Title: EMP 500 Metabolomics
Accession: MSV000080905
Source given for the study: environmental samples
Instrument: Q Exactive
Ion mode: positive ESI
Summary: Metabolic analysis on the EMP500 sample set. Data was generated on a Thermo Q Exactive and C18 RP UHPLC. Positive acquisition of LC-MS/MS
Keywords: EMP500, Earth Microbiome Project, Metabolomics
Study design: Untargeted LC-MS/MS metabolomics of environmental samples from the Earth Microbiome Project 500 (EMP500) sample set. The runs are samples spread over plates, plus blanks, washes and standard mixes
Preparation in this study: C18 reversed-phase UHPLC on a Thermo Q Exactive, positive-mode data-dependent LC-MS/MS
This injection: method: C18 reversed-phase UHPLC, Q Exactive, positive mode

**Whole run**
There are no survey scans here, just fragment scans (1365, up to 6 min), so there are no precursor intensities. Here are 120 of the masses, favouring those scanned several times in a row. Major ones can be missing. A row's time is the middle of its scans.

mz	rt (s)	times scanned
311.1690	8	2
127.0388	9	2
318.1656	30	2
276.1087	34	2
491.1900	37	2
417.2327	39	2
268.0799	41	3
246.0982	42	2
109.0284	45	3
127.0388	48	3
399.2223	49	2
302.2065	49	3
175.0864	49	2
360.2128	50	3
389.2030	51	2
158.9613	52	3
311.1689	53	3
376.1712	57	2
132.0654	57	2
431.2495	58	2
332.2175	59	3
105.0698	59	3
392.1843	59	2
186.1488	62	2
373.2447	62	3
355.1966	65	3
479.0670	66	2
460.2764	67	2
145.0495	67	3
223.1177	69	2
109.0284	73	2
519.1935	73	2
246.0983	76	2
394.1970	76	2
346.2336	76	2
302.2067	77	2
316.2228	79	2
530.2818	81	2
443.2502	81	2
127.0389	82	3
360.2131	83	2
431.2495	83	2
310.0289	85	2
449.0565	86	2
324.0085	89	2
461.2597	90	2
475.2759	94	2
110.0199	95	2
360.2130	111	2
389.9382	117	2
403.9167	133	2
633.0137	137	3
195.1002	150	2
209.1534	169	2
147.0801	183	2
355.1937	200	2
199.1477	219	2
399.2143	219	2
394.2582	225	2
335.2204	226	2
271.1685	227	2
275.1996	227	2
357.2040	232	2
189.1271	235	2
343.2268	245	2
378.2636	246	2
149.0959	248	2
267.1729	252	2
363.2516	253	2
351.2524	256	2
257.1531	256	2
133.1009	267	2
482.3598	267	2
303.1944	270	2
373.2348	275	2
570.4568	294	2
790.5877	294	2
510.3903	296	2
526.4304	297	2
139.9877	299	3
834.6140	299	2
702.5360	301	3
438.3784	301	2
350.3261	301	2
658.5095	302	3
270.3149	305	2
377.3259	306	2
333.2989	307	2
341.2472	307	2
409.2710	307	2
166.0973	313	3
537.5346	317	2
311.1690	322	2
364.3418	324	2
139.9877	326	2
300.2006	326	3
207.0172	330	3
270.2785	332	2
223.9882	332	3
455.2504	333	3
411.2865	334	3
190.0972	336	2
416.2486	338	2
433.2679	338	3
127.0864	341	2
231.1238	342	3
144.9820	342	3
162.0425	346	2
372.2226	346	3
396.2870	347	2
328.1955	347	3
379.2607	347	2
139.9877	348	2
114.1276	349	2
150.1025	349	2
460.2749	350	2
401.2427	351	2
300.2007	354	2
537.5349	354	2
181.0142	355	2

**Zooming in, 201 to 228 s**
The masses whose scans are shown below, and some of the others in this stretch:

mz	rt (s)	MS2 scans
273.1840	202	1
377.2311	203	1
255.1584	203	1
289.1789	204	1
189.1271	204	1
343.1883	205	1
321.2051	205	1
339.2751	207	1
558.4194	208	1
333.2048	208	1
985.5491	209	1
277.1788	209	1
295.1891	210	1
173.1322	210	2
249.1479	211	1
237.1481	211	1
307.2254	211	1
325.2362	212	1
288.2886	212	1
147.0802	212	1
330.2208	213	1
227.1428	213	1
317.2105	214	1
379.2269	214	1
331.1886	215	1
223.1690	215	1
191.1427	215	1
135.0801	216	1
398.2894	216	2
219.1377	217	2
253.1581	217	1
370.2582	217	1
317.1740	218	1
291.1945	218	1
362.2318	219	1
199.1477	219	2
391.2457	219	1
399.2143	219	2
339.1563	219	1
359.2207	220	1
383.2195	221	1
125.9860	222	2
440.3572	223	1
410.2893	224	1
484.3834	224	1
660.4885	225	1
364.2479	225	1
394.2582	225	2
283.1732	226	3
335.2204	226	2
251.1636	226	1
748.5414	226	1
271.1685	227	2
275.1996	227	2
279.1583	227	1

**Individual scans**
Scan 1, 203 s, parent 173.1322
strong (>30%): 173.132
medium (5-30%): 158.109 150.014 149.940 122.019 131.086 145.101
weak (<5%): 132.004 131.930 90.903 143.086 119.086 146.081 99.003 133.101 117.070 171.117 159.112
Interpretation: Composition C13H17+; not identified further.

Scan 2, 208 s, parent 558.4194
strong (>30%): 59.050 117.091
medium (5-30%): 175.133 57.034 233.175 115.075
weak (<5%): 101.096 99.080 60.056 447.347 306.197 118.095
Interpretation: Best structure, with high confidence: PPG (9), CC(O)COC(C)COC(C)COC(C)COC(C)COC(C)COC(C)COC(C)COC(C)CO (C27H56O10, [M+NH4]+). Confidence 0.97. Class: Organooxygen compounds.
Ranked candidates for C27H56O10 [M+NH4]+: PPG (9), CC(O)COC(C)COC(C)COC(C)COC(C)COC(C)COC(C)COC(C)COC(C)CO: 97% | other: 3%
Fragment ions: 233.175 C12H25O4+ | 175.133 C9H19O3+ | 117.091 C6H13O2+ | 115.075 C6H11O2+ | 59.050 C3H7O+ | 57.034 C3H5O+

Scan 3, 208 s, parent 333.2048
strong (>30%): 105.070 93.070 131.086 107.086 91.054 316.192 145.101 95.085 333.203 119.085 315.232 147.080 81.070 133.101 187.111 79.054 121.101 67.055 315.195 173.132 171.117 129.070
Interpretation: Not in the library, but it fragments like 9-hydroxy-1,4a-dimethyl-7-propan-2-yl-2,3,4,9,10,10a-hexahydrophenanthrene-1-carboxylic acid (CC(C)c1ccc2c(c1)C(O)CC1C(C)(C(=O)O)CCCC21C) offset by +15.9949 = +O. Ion C20H29O4+, neutral C20H28O4. The link is tentative.
Fragment ions: 333.203 C20H29O4+ (precursor) | 187.111 C13H15O+ | 173.132 C13H17+ | 171.117 C13H15+ | 147.080 C10H11O+ | 145.101 C11H13+ | 133.101 C10H13+ | 131.086 C10H11+ | 129.070 C10H9+ | 121.101 C9H13+ | 119.085 C9H11+ | 107.086 C8H11+ | 105.070 C8H9+ | 95.085 C7H11+ | 93.070 C7H9+ | 91.054 C7H7+ | 81.070 C6H9+ | 79.054 C6H7+ | 67.055 C5H7+

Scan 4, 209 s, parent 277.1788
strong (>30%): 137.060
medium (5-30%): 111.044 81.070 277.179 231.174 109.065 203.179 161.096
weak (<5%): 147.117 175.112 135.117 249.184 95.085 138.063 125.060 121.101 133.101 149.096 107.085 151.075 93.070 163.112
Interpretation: Composition C17H25O3+; not identified further. Confidence 1.00.
Fragment ions: 277.179 C17H25O3+ (precursor) | 231.174 C16H23O+ (CH2O2 lost) | 203.179 C15H23+ (C2H2O3 lost) | 175.112 C12H15O+ | 161.096 C11H13O+ | 147.117 C11H15+ | 137.060 C8H9O2+ | 135.117 C10H15+ | 111.044 C6H7O2+ | 109.065 C7H9O+ | 81.070 C6H9+

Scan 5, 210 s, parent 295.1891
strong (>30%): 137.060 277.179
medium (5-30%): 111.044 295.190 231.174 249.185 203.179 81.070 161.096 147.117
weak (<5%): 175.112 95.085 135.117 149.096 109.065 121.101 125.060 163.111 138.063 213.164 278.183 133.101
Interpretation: Ion C17H27O4+, likely [M+H]+ of C17H26O4; structure open. Confidence 0.85.
Fragment ions: 295.190 C17H27O4+ (precursor) | 277.179 C17H25O3+ (H2O lost) | 249.185 C16H25O2+ (CH2O2 lost) | 231.174 C16H23O+ (CH2O2 + H2O lost) | 203.179 C15H23+ (C2H4O4 lost) | 175.112 C12H15O+ | 161.096 C11H13O+ | 149.096 C10H13O+ | 147.117 C11H15+ | 137.060 C8H9O2+ | 135.117 C10H15+ | 111.044 C6H7O2+ | 95.085 C7H11+ | 81.070 C6H9+

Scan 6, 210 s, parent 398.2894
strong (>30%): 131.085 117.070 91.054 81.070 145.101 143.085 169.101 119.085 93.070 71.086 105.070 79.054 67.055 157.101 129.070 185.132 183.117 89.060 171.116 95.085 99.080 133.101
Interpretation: Ion C22H40NO5+, likely [M+NH4]+ of C22H36O5; structure open. Confidence 0.80.
Fragment ions: 185.132 C14H17+ | 183.117 C14H15+ | 171.116 C13H15+ | 169.101 C13H13+ | 157.101 C12H13+ | 145.101 C11H13+ | 143.085 C11H11+ | 133.101 C10H13+ | 131.085 C10H11+ | 129.070 C10H9+ | 119.085 C9H11+ | 117.070 C9H9+ | 105.070 C8H9+ | 99.080 C6H11O+ | 95.085 C7H11+ | 93.070 C7H9+ | 91.054 C7H7+ | 81.070 C6H9+ | 79.054 C6H7+ | 71.086 C5H11+ | 67.055 C5H7+

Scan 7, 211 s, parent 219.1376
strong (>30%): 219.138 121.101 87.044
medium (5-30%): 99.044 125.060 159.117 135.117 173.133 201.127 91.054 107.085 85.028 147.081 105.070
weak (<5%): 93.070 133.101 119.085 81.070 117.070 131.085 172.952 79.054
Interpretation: Composition C14H19O2+; not identified further. Confidence 1.00.
Fragment ions: 219.138 C14H19O2+ (precursor) | 201.127 C14H17O+ (H2O lost) | 173.133 C13H17+ (CH2O2 lost) | 159.117 C12H15+ (C2H4O2 lost) | 147.081 C10H11O+ (C4H8O lost) | 135.117 C10H15+ (C4H4O2 lost) | 133.101 C10H13+ (C4H6O2 lost) | 131.085 C10H11+ (C4H8O2 lost) | 125.060 C7H9O2+ (C7H10 lost) | 121.101 C9H13+ (C5H6O2 lost) | 119.085 C9H11+ | 117.070 C9H9+ | 107.085 C8H11+ | 105.070 C8H9+ | 99.044 C5H7O2+ | 93.070 C7H9+ | 91.054 C7H7+ | 87.044 C4H7O2+ | 85.028 C4H5O2+ | 81.070 C6H9+ | 79.054 C6H7+

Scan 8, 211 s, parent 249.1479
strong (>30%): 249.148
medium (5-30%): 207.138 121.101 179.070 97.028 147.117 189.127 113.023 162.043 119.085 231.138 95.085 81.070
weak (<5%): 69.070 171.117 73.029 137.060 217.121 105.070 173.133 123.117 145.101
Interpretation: Composition C15H21O3+; not identified further. Confidence 1.00.
Fragment ions: 249.148 C15H21O3+ (precursor) | 231.138 C15H19O2+ (H2O lost) | 217.121 C14H17O2+ (CH4O lost) | 207.138 C13H19O2+ (C2H2O lost) | 189.127 C13H17O+ (C2H4O2 lost) | 179.070 C10H11O3+ (C5H10 lost) | 173.133 C13H17+ (C2H4O3 lost) | 171.117 C13H15+ (C2H6O3 lost) | 147.117 C11H15+ | 145.101 C11H13+ | 137.060 C8H9O2+ | 123.117 C9H15+ | 121.101 C9H13+ | 119.085 C9H11+ | 113.023 C5H5O3+ | 105.070 C8H9+ | 97.028 C5H5O2+ | 95.085 C7H11+ | 81.070 C6H9+ | 73.029 C3H5O2+ | 69.070 C5H9+

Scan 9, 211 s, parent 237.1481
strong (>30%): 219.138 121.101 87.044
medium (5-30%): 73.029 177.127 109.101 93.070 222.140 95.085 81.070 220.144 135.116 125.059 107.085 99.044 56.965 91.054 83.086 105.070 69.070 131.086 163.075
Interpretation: Composition C14H21O3+; not identified further. Confidence 1.00.
Fragment ions: 219.138 C14H19O2+ (H2O lost) | 177.127 C12H17O+ (C2H4O2 lost) | 163.075 C10H11O2+ (C4H10O lost) | 135.116 C10H15+ | 131.086 C10H11+ | 125.059 C7H9O2+ | 121.101 C9H13+ | 109.101 C8H13+ | 107.085 C8H11+ | 105.070 C8H9+ | 99.044 C5H7O2+ | 95.085 C7H11+ | 93.070 C7H9+ | 91.054 C7H7+ | 87.044 C4H7O2+ | 83.086 C6H11+ | 81.070 C6H9+ | 73.029 C3H5O2+ | 69.070 C5H9+

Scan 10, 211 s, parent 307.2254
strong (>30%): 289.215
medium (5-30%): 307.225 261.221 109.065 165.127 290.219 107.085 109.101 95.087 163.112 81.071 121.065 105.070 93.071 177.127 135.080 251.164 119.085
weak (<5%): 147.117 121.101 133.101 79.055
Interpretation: Composition C19H31O3+; not identified further. Confidence 1.00.
Fragment ions: 307.225 C19H31O3+ (precursor) | 289.215 C19H29O2+ (H2O lost) | 261.221 C18H29O+ (CH2O2 lost) | 251.164 C15H23O3+ (C4H8 lost) | 177.127 C12H17O+ | 165.127 C11H17O+ | 163.112 C11H15O+ | 147.117 C11H15+ | 135.080 C9H11O+ | 133.101 C10H13+ | 121.101 C9H13+ | 121.065 C8H9O+ | 119.085 C9H11+ | 109.101 C8H13+ | 109.065 C7H9O+ | 107.085 C8H11+ | 105.070 C8H9+

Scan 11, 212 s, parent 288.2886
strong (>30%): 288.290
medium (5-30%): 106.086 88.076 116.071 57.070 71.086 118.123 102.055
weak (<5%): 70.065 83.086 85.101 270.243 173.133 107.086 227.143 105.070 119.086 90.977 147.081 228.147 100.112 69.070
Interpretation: Composition C17H38NO2+; not identified further. Confidence 0.99.
Fragment ions: 288.290 C17H38NO2+ (precursor) | 107.086 C8H11+ | 85.101 C6H13+ | 83.086 C6H11+ | 71.086 C5H11+ | 69.070 C5H9+ | 57.070 C4H9+

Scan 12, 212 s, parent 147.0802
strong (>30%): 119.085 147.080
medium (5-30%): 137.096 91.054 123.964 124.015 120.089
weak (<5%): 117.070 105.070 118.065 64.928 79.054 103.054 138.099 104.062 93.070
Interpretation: Composition C10H11O+; not identified further. Confidence 1.00. Class: Benzene and substituted derivatives.
Fragment ions: 147.080 C10H11O+ (precursor) | 119.085 C9H11+ (CO lost) | 117.070 C9H9+ (CH2O lost) | 91.054 C7H7+ (C3H4O lost)

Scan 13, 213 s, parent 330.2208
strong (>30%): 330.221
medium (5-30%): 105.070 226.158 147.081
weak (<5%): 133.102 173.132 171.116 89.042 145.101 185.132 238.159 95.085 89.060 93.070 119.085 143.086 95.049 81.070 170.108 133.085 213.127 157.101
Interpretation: Best ion formula, uncertain: C24H28N+. Confidence 0.60.
Fragment ions: 330.221 C24H28N+ (precursor) | 238.159 C17H20N+ (C7H8 lost) | 226.158 C16H20N+ | 185.132 C14H17+ | 173.132 C13H17+ | 171.116 C13H15+ | 157.101 C12H13+ | 145.101 C11H13+ | 143.086 C11H11+ | 133.102 C10H13+ | 119.085 C9H11+ | 105.070 C8H9+ | 95.085 C7H11+ | 93.070 C7H9+ | 81.070 C6H9+

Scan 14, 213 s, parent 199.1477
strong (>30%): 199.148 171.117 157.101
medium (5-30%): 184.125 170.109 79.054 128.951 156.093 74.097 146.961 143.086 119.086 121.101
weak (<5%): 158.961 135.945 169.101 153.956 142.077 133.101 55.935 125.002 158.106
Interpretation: Composition C15H19+; not identified further. Confidence 0.91.
Fragment ions: 199.148 C15H19+ (precursor) | 184.125 C14H16+• | 171.117 C13H15+ (C2H4 lost) | 170.109 C13H14+• | 169.101 C13H13+ (C2H6 lost) | 157.101 C12H13+ (C3H6 lost) | 156.093 C12H12+• | 143.086 C11H11+ (C4H8 lost) | 133.101 C10H13+ (C5H6 lost) | 121.101 C9H13+ (C6H6 lost) | 119.086 C9H11+ (C6H8 lost) | 79.054 C6H7+

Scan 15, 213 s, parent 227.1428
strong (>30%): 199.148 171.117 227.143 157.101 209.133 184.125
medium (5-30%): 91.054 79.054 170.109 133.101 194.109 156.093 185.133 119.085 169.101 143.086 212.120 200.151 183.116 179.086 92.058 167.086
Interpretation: Composition C16H19O+; not identified further. Confidence 0.99.
Fragment ions: 227.143 C16H19O+ (precursor) | 209.133 C16H17+ (H2O lost) | 199.148 C15H19+ (CO lost) | 194.109 C15H14+• | 185.133 C14H17+ (C2H2O lost) | 184.125 C14H16+• | 183.116 C14H15+ (C2H4O lost) | 179.086 C14H11+ | 171.117 C13H15+ (C3H4O lost) | 170.109 C13H14+• | 169.101 C13H13+ (C3H6O lost) | 167.086 C13H11+ (C3H8O lost) | 157.101 C12H13+ (C4H6O lost) | 156.093 C12H12+• | 143.086 C11H11+ (C5H8O lost) | 133.101 C10H13+ (C6H6O lost) | 119.085 C9H11+ | 91.054 C7H7+ | 79.054 C6H7+

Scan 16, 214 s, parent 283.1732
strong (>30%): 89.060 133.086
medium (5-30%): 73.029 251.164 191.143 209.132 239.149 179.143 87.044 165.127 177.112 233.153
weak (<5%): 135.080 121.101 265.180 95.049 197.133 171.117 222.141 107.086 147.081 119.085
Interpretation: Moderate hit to Hexaethylene glycol, OCCOCCOCCOCCOCCOCCO; C12H26O7 as [M+H]+. The formula is firmer than the structure.
Fragment ions: 239.149 C10H23O6+ (C2H4O lost) | 177.112 C8H17O4+ | 133.086 C6H13O3+ | 89.060 C4H9O2+ | 87.044 C4H7O2+

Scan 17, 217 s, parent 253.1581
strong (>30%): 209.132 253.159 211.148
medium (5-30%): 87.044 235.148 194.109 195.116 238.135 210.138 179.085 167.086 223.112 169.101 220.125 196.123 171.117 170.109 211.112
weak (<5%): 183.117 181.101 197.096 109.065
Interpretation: Composition C18H21O+; not identified further. Confidence 0.99.
Fragment ions: 253.159 C18H21O+ (precursor) | 238.135 C17H18O+• | 235.148 C18H19+ (H2O lost) | 223.112 C16H15O+ (C2H6 lost) | 220.125 C17H16+• | 211.148 C16H19+ (C2H2O lost) | 211.112 C15H15O+ (C3H6 lost) | 209.132 C16H17+ (C2H4O lost) | 197.096 C14H13O+ (C4H8 lost) | 195.116 C15H15+ (C3H6O lost) | 194.109 C15H14+• | 183.117 C14H15+ (C4H6O lost) | 181.101 C14H13+ (C4H8O lost) | 179.085 C14H11+ (C4H10O lost) | 171.117 C13H15+ (C5H6O lost) | 169.101 C13H13+ (C5H8O lost) | 167.086 C13H11+ (C5H10O lost) | 109.065 C7H9O+

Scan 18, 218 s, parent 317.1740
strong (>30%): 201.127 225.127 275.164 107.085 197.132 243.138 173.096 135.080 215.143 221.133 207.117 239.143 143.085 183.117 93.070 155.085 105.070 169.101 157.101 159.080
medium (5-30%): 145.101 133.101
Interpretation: Composition C19H25O4+; not identified further. Confidence 1.00.
Fragment ions: 275.164 C17H23O3+ (C2H2O lost) | 243.138 C16H19O2+ (C3H6O2 lost) | 239.143 C17H19O+ (C2H6O3 lost) | 225.127 C16H17O+ (C3H8O3 lost) | 221.133 C17H17+ | 215.143 C15H19O+ | 207.117 C16H15+ | 201.127 C14H17O+ | 197.132 C15H17+ | 183.117 C14H15+ | 173.096 C12H13O+ | 169.101 C13H13+ | 159.080 C11H11O+ | 157.101 C12H13+ | 155.085 C12H11+ | 145.101 C11H13+ | 143.085 C11H11+ | 135.080 C9H11O+ | 133.101 C10H13+ | 107.085 C8H11+ | 105.070 C8H9+ | 93.070 C7H9+

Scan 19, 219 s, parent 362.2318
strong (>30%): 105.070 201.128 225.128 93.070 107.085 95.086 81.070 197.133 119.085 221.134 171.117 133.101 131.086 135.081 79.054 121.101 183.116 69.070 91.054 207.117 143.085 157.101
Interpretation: Best ion formula, uncertain: C21H32NO4+. Confidence 0.87.
Fragment ions: 201.128 C14H17O+ | 197.133 C15H17+ | 183.116 C14H15+ | 171.117 C13H15+ | 157.101 C12H13+ | 143.085 C11H11+ | 135.081 C9H11O+ | 133.101 C10H13+ | 131.086 C10H11+ | 121.101 C9H13+ | 119.085 C9H11+ | 107.085 C8H11+ | 105.070 C8H9+ | 95.086 C7H11+ | 93.070 C7H9+ | 91.054 C7H7+ | 81.070 C6H9+ | 79.054 C6H7+ | 69.070 C5H9+

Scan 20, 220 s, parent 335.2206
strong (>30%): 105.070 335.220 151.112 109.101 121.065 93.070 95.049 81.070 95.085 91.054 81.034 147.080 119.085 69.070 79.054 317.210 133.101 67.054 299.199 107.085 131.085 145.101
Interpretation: Composition C20H31O4+; not identified further. Confidence 0.99.
Fragment ions: 335.220 C20H31O4+ (precursor) | 317.210 C20H29O3+ (H2O lost) | 299.199 C20H27O2+ (2 H2O lost) | 151.112 C10H15O+ | 147.080 C10H11O+ | 145.101 C11H13+ | 133.101 C10H13+ | 131.085 C10H11+ | 121.065 C8H9O+ | 119.085 C9H11+ | 109.101 C8H13+ | 107.085 C8H11+ | 105.070 C8H9+ | 95.085 C7H11+ | 95.049 C6H7O+ | 93.070 C7H9+ | 91.054 C7H7+ | 81.070 C6H9+ | 81.034 C5H5O+ | 79.054 C6H7+ | 69.070 C5H9+ | 67.054 C5H7+

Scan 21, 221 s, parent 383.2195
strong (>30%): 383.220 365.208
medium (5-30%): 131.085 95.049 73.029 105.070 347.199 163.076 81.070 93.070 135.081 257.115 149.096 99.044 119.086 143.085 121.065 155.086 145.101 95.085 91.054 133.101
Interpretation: Best ion formula, uncertain: C24H31O4+. A better scan would help confirm this. Confidence 0.68.
Fragment ions: 383.220 C24H31O4+ (precursor) | 347.199 C24H27O2+ (2 H2O lost) | 163.076 C10H11O2+ | 155.086 C12H11+ | 149.096 C10H13O+ | 145.101 C11H13+ | 143.085 C11H11+ | 135.081 C9H11O+ | 133.101 C10H13+ | 131.085 C10H11+ | 121.065 C8H9O+ | 119.086 C9H11+ | 105.070 C8H9+ | 99.044 C5H7O2+ | 95.085 C7H11+ | 95.049 C6H7O+ | 93.070 C7H9+ | 91.054 C7H7+ | 81.070 C6H9+ | 73.029 C3H5O2+

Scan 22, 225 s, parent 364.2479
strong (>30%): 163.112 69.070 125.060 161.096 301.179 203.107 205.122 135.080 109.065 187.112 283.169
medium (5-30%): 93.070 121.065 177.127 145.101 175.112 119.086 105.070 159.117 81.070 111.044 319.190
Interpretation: Ion C21H34NO4+, likely [M+NH4]+ of C21H30O4; structure open. Confidence 0.85.
Fragment ions: 319.190 C19H27O4+ (C2H7N lost) | 301.179 C19H25O3+ | 283.169 C19H23O2+ | 205.122 C13H17O2+ | 203.107 C13H15O2+ | 187.112 C13H15O+ | 177.127 C12H17O+ | 175.112 C12H15O+ | 163.112 C11H15O+ | 161.096 C11H13O+ | 159.117 C12H15+ | 145.101 C11H13+ | 135.080 C9H11O+ | 125.060 C7H9O2+ | 121.065 C8H9O+ | 119.086 C9H11+ | 111.044 C6H7O2+ | 109.065 C7H9O+ | 105.070 C8H9+ | 93.070 C7H9+ | 81.070 C6H9+ | 69.070 C5H9+

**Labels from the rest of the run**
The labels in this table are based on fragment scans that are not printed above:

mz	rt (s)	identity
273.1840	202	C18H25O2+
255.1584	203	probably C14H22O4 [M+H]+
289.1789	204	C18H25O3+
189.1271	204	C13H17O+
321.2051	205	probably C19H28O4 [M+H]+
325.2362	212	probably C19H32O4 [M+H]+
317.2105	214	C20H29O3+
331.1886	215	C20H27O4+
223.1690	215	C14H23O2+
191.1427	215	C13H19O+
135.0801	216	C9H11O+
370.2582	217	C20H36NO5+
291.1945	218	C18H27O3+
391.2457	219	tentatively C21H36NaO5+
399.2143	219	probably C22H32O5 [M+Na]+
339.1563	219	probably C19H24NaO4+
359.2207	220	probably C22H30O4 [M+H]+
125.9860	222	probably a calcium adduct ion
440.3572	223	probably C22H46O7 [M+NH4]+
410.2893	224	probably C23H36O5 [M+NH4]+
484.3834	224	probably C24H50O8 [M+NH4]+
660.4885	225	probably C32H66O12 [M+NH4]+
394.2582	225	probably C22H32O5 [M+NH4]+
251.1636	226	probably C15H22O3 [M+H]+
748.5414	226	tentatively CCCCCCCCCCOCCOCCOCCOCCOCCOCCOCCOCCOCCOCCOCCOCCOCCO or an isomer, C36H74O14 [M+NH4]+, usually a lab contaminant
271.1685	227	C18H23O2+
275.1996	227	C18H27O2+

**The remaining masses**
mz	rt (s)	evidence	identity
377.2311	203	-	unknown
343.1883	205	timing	probably [M+Na]+ of the molecule that gives 321.2051 (C19H28O4)
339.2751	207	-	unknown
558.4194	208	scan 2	PPG (9), C27H56O10 [M+NH4]+, usually a lab contaminant
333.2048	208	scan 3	C20H29O4+
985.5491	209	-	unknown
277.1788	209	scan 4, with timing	probably [M+H-H2O]+ of the molecule that gives 295.1891 (C17H26O4)
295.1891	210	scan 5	probably C17H26O4 [M+H]+
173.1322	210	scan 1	probably C13H17+
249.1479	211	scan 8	C15H21O3+
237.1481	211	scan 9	C14H21O3+
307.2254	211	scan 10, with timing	probably [M+H-H2O]+ of the molecule that gives 325.2362 (C19H32O4)
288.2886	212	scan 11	C17H38NO2+
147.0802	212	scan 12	C10H11O+
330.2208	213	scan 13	tentatively C24H28N+
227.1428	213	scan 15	C16H19O+
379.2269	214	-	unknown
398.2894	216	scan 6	probably C22H36O5 [M+NH4]+
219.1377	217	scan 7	C14H19O2+
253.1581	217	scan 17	C18H21O+
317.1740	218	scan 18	C19H25O4+
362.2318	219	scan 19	tentatively C21H32NO4+
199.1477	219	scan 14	C15H19+
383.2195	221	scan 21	tentatively C24H31O4+
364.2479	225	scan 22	probably C21H30O4 [M+NH4]+
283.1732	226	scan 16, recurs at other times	tentatively Hexaethylene glycol or an isomer, C12H26O7 [M+H]+, usually a lab contaminant (perhaps background, or a peak's tail)
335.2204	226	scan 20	C20H31O4+
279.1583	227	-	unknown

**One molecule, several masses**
- At 205 s, 2 masses probably come from one molecule, C19H28O4: 321.2051 [M+H]+ and 343.1883 [M+Na]+.
- At 210 s, 2 masses probably come from one molecule, C17H26O4: 295.1891 [M+H]+ and 277.1788 [M+H-H2O]+.
- At 212 s, 2 masses probably come from one molecule, C19H32O4: 325.2362 [M+H]+ and 307.2254 [M+H-H2O]+.